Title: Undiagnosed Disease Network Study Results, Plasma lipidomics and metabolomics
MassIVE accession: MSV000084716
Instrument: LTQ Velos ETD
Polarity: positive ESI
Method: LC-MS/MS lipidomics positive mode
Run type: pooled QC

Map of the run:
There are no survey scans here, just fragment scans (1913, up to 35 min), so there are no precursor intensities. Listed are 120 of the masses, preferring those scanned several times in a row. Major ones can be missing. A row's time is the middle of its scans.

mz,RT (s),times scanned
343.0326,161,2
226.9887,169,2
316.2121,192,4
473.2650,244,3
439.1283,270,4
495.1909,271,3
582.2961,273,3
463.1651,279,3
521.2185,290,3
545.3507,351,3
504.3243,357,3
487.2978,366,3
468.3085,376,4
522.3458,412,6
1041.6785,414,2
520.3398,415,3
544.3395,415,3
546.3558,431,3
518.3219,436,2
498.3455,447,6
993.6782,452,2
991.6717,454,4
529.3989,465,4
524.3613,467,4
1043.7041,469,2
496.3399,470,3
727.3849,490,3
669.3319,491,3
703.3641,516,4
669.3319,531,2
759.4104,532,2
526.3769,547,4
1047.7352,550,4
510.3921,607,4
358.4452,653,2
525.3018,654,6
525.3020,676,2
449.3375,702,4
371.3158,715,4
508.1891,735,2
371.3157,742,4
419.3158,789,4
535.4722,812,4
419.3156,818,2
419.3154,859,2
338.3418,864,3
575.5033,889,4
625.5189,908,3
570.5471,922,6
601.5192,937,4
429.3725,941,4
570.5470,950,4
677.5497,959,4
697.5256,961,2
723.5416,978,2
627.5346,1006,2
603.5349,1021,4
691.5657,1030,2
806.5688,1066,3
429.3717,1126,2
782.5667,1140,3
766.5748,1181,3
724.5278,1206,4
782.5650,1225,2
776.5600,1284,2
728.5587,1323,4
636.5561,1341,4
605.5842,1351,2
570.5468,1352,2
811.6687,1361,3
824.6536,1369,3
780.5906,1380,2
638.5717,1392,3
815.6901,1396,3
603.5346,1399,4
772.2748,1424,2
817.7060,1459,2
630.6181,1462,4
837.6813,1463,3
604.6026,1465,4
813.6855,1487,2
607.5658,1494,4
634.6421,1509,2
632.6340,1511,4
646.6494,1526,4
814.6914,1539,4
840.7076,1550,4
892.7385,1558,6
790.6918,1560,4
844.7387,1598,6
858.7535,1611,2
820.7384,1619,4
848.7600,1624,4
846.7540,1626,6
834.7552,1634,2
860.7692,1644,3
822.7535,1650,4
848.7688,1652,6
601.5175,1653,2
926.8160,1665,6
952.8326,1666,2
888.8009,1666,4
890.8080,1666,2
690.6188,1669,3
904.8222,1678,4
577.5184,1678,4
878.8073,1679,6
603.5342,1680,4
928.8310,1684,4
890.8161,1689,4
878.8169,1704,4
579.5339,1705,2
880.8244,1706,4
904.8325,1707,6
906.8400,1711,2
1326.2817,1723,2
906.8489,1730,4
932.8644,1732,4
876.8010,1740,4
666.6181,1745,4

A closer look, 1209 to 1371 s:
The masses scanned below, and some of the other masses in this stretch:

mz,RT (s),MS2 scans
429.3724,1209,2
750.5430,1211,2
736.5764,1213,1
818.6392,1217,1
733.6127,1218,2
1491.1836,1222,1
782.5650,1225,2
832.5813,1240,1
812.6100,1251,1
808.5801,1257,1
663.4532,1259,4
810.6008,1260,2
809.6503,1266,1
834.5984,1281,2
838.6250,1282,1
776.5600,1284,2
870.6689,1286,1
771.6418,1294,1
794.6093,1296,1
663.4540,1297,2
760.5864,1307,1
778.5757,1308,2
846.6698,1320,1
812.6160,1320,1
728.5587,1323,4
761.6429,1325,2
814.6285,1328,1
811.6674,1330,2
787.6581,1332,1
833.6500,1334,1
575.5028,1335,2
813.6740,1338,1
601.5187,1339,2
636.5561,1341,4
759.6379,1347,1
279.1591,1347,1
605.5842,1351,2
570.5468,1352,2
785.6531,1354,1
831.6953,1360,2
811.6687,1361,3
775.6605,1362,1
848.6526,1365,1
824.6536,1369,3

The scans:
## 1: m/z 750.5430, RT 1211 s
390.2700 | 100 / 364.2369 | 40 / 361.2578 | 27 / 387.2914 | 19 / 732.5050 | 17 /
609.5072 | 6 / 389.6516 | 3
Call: Ion formula probably C43H77NO7P+.

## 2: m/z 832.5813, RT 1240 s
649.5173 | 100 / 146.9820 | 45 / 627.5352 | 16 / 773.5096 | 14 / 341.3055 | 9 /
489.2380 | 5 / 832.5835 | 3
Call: A weak lead: PC 38:4, C46H84NO8P, [M+Na]+.
Peak formulas, by exact mass:
146.9820 C2H5NaO4P+
341.3055 C21H41O3+
489.2380 C25H39NaO6P+
627.5352 C41H71O4+
773.5096 C43H75NaO8P+ loss of C3H9N
832.5835 C46H84NNaO8P+ precursor

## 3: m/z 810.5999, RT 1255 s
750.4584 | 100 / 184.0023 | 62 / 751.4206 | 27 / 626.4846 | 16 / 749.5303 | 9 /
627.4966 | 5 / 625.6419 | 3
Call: Ion formula probably C46H85NO8P+. A better scan would help confirm this. Much of the strong signal is not assigned to this ion.

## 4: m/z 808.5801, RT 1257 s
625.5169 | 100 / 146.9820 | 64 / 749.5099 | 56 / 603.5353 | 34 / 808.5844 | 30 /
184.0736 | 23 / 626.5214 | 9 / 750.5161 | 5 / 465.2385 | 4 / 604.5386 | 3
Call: Composition C44H84NNaO8P+; not identified further. Likely class: Glycerophospholipids.
Peak formulas, by exact mass:
146.9820 C2H5NaO4P+
603.5353 C39H71O4+
749.5099 C41H75NaO8P+ loss of C3H9N
808.5844 C44H84NNaO8P+ precursor

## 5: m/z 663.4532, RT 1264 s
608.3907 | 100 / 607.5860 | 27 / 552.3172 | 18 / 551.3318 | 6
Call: Ion formula probably C42H64O4P+. Much of the strong signal is not assigned to this ion.

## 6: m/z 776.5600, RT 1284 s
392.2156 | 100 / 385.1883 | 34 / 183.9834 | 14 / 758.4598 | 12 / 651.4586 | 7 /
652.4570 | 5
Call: Composition C45H79NO7P+; not identified further. A better scan would help confirm this.

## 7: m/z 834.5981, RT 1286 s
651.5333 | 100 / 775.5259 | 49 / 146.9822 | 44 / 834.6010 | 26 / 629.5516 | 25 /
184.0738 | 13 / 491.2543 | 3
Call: Ion formula probably C46H86NNaO8P+. Likely class: Glycerophospholipids.
Peak formulas, by exact mass:
146.9822 C2H5NaO4P+
629.5516 C41H73O4+
775.5259 C43H77NaO8P+ loss of C3H9N
834.6010 C46H86NNaO8P+ precursor

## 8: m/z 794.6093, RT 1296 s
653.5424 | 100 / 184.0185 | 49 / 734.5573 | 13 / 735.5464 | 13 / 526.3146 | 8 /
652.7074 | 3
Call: Ion formula probably C46H85NO7P+. A better scan would help confirm this.

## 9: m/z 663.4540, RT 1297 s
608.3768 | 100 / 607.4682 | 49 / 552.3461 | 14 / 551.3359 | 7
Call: Ion formula probably C42H64O4P+. A better scan would help confirm this. Much of the strong signal is not assigned to this ion.

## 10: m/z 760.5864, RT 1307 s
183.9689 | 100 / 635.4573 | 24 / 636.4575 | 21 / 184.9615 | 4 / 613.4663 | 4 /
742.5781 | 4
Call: Ion formula probably C42H83NO8P+. A better scan would help confirm this. Much of the strong signal is not assigned to this ion.

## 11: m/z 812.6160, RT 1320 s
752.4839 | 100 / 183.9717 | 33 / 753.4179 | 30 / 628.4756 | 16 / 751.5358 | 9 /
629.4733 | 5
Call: Ion formula probably C46H87NO8P+. A better scan would help confirm this. Much of the strong signal is not assigned to this ion.

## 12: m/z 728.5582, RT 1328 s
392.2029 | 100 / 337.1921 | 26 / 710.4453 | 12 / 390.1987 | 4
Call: Ion formula probably C41H79NO7P+. A better scan would help confirm this.

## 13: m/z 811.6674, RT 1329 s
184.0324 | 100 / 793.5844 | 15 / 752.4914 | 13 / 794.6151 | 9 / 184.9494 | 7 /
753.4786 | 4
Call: Ion formula probably C47H92N2O6P+. A better scan would help confirm this.

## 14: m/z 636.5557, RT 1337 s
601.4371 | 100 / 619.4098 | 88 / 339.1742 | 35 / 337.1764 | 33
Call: Ion formula probably C39H74NO5+. A better scan would help confirm this. Much of the strong signal is not assigned to this ion.

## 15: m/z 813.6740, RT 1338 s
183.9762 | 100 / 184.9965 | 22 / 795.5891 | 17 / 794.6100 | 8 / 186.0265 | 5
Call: Ion formula probably C47H92N2O6P+. What was isolated is the M+2 isotope of that ion.

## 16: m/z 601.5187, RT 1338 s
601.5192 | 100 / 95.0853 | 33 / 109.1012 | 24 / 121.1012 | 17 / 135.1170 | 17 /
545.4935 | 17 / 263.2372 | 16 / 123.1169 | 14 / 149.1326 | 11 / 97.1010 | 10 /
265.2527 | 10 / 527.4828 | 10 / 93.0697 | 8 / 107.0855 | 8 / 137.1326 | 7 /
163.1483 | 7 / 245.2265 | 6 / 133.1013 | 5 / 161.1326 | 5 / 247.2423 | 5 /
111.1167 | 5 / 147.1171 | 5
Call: Ion formula probably C39H69O4+.
Peak formulas, by exact mass:
93.0697 C7H9+
95.0853 C7H11+
97.1010 C7H13+
107.0855 C8H11+
109.1012 C8H13+
111.1167 C8H15+
121.1012 C9H13+
123.1169 C9H15+
133.1013 C10H13+
135.1170 C10H15+
137.1326 C10H17+
147.1171 C11H15+
149.1326 C11H17+
161.1326 C12H17+
163.1483 C12H19+
245.2265 C18H29+
247.2423 C18H31+
263.2372 C18H31O+
265.2527 C18H33O+
527.4828 C36H63O2+ loss of C3H6O2
545.4935 C36H65O3+ loss of C3H4O
601.5192 C39H69O4+ precursor

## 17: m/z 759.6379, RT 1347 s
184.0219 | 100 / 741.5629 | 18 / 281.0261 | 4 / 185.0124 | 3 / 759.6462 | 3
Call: Composition C43H88N2O6P+; not identified further. A better scan would help confirm this. Much of the strong signal is not assigned to this ion.

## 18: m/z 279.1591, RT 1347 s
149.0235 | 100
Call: C16H23O4+; most likely C16H22O4 as [M+H]+. No structure assigned. Likely class: Benzene and substituted derivatives.
Peak formulas, by exact mass:
149.0235 C8H5O3+
Structure candidates for C16H22O4 [M+H]+, most likely first:
0.32 Dibutyl phthalate, CCCCOC(=O)c1ccccc1C(=O)OCCCC
0.05 Octyl hydrogen phthalate, CCCCCCCCOC(=O)c1ccccc1C(=O)O
0.05 Diisobutyl phthalate, CC(C)COC(=O)c1ccccc1C(=O)OCC(C)C
0.58 none of these

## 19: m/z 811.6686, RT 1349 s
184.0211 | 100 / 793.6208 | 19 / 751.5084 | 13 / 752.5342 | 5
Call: Ion formula probably C47H92N2O6P+. A better scan would help confirm this. Much of the strong signal is not assigned to this ion.

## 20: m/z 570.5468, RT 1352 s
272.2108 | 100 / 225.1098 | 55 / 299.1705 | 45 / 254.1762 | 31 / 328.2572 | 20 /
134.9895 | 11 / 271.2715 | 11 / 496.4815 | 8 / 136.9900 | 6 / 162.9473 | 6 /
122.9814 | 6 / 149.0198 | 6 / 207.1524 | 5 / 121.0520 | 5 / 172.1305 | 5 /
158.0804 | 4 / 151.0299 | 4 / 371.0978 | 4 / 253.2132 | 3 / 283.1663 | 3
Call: Ion formula probably C35H72NO4+. A better scan would help confirm this.

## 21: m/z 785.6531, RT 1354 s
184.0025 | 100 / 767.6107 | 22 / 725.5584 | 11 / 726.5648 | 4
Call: Ion formula probably C45H90N2O6P+.

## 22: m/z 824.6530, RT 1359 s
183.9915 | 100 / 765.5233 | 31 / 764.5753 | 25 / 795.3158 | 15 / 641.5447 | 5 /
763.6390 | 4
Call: Ion formula probably C48H91NO7P+. Likely class: Glycerophospholipids. A better scan would help confirm this.
Peak formulas, by exact mass:
183.9915 C7H5O4P+•

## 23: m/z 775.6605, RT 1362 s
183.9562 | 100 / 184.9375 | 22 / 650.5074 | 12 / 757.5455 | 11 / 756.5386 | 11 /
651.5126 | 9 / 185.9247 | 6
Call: Ion formula probably C44H90N2O6P+. What was isolated is the M+2 isotope of that ion.

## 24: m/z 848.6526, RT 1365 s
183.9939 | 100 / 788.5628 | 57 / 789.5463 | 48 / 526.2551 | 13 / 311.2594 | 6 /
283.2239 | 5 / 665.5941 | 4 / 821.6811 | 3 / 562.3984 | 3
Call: Ion formula probably C50H91NO7P+. A better scan would help confirm this. Much of the strong signal is not assigned to this ion.

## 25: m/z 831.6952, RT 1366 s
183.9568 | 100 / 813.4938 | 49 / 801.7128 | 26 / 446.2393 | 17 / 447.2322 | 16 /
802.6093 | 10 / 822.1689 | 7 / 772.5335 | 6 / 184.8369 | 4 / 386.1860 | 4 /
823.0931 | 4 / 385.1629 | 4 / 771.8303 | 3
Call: Ion formula probably C47H96N2O7P+. A better scan would help confirm this.

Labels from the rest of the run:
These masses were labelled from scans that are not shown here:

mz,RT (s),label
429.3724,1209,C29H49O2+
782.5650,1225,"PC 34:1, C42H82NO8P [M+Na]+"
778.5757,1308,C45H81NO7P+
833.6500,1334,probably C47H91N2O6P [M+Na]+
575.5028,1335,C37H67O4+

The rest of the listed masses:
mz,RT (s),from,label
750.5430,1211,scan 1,tentatively C43H77NO7P+
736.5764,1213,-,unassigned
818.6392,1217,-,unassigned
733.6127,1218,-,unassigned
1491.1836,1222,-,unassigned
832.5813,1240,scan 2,"tentatively PC 38:4, C46H84NO8P [M+Na]+"
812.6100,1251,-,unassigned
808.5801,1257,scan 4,C44H84NNaO8P+
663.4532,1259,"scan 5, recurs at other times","tentatively C42H64O4P+ (the spectrum may be mixed) (perhaps background, or a peak's tail)"
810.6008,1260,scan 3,tentatively C46H85NO8P+ (the spectrum may be mixed)
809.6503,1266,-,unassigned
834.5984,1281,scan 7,tentatively C46H86NNaO8P+
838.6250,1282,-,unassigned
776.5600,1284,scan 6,probably C45H79NO7P+
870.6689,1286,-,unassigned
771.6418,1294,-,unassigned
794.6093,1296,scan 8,tentatively C46H85NO7P+
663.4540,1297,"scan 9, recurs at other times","tentatively C42H64O4P+ (the spectrum may be mixed) (perhaps background, or a peak's tail)"
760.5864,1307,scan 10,tentatively C42H83NO8P+ (the spectrum may be mixed)
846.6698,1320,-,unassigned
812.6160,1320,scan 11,tentatively C46H87NO8P+ (the spectrum may be mixed)
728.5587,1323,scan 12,tentatively C41H79NO7P+
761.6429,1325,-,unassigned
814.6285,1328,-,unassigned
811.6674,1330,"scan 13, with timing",probably [M+H]+ of the molecule that gives 833.6500 (C47H91N2O6P)
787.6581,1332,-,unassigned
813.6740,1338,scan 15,perhaps an isotope peak of C47H92N2O6P+
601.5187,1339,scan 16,tentatively C39H69O4+
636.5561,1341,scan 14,tentatively C39H74NO5+ (the spectrum may be mixed)
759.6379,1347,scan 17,probably C43H88N2O6P+ (the spectrum may be mixed)
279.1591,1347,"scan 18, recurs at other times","probably C16H22O4 [M+H]+ (perhaps background, or a peak's tail)"
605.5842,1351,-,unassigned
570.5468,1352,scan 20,tentatively C35H72NO4+
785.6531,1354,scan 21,tentatively C45H90N2O6P+
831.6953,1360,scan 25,tentatively C47H96N2O7P+
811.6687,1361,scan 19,tentatively C47H92N2O6P+ (the spectrum may be mixed)
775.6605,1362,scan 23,perhaps an isotope peak of C44H90N2O6P+
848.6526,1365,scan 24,tentatively C50H91NO7P+ (the spectrum may be mixed)
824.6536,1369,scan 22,tentatively C48H91NO7P+

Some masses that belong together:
- At 1334 s, 2 masses probably come from one molecule, C47H91N2O6P: 833.6500 [M+Na]+ and 811.6674 [M+H]+.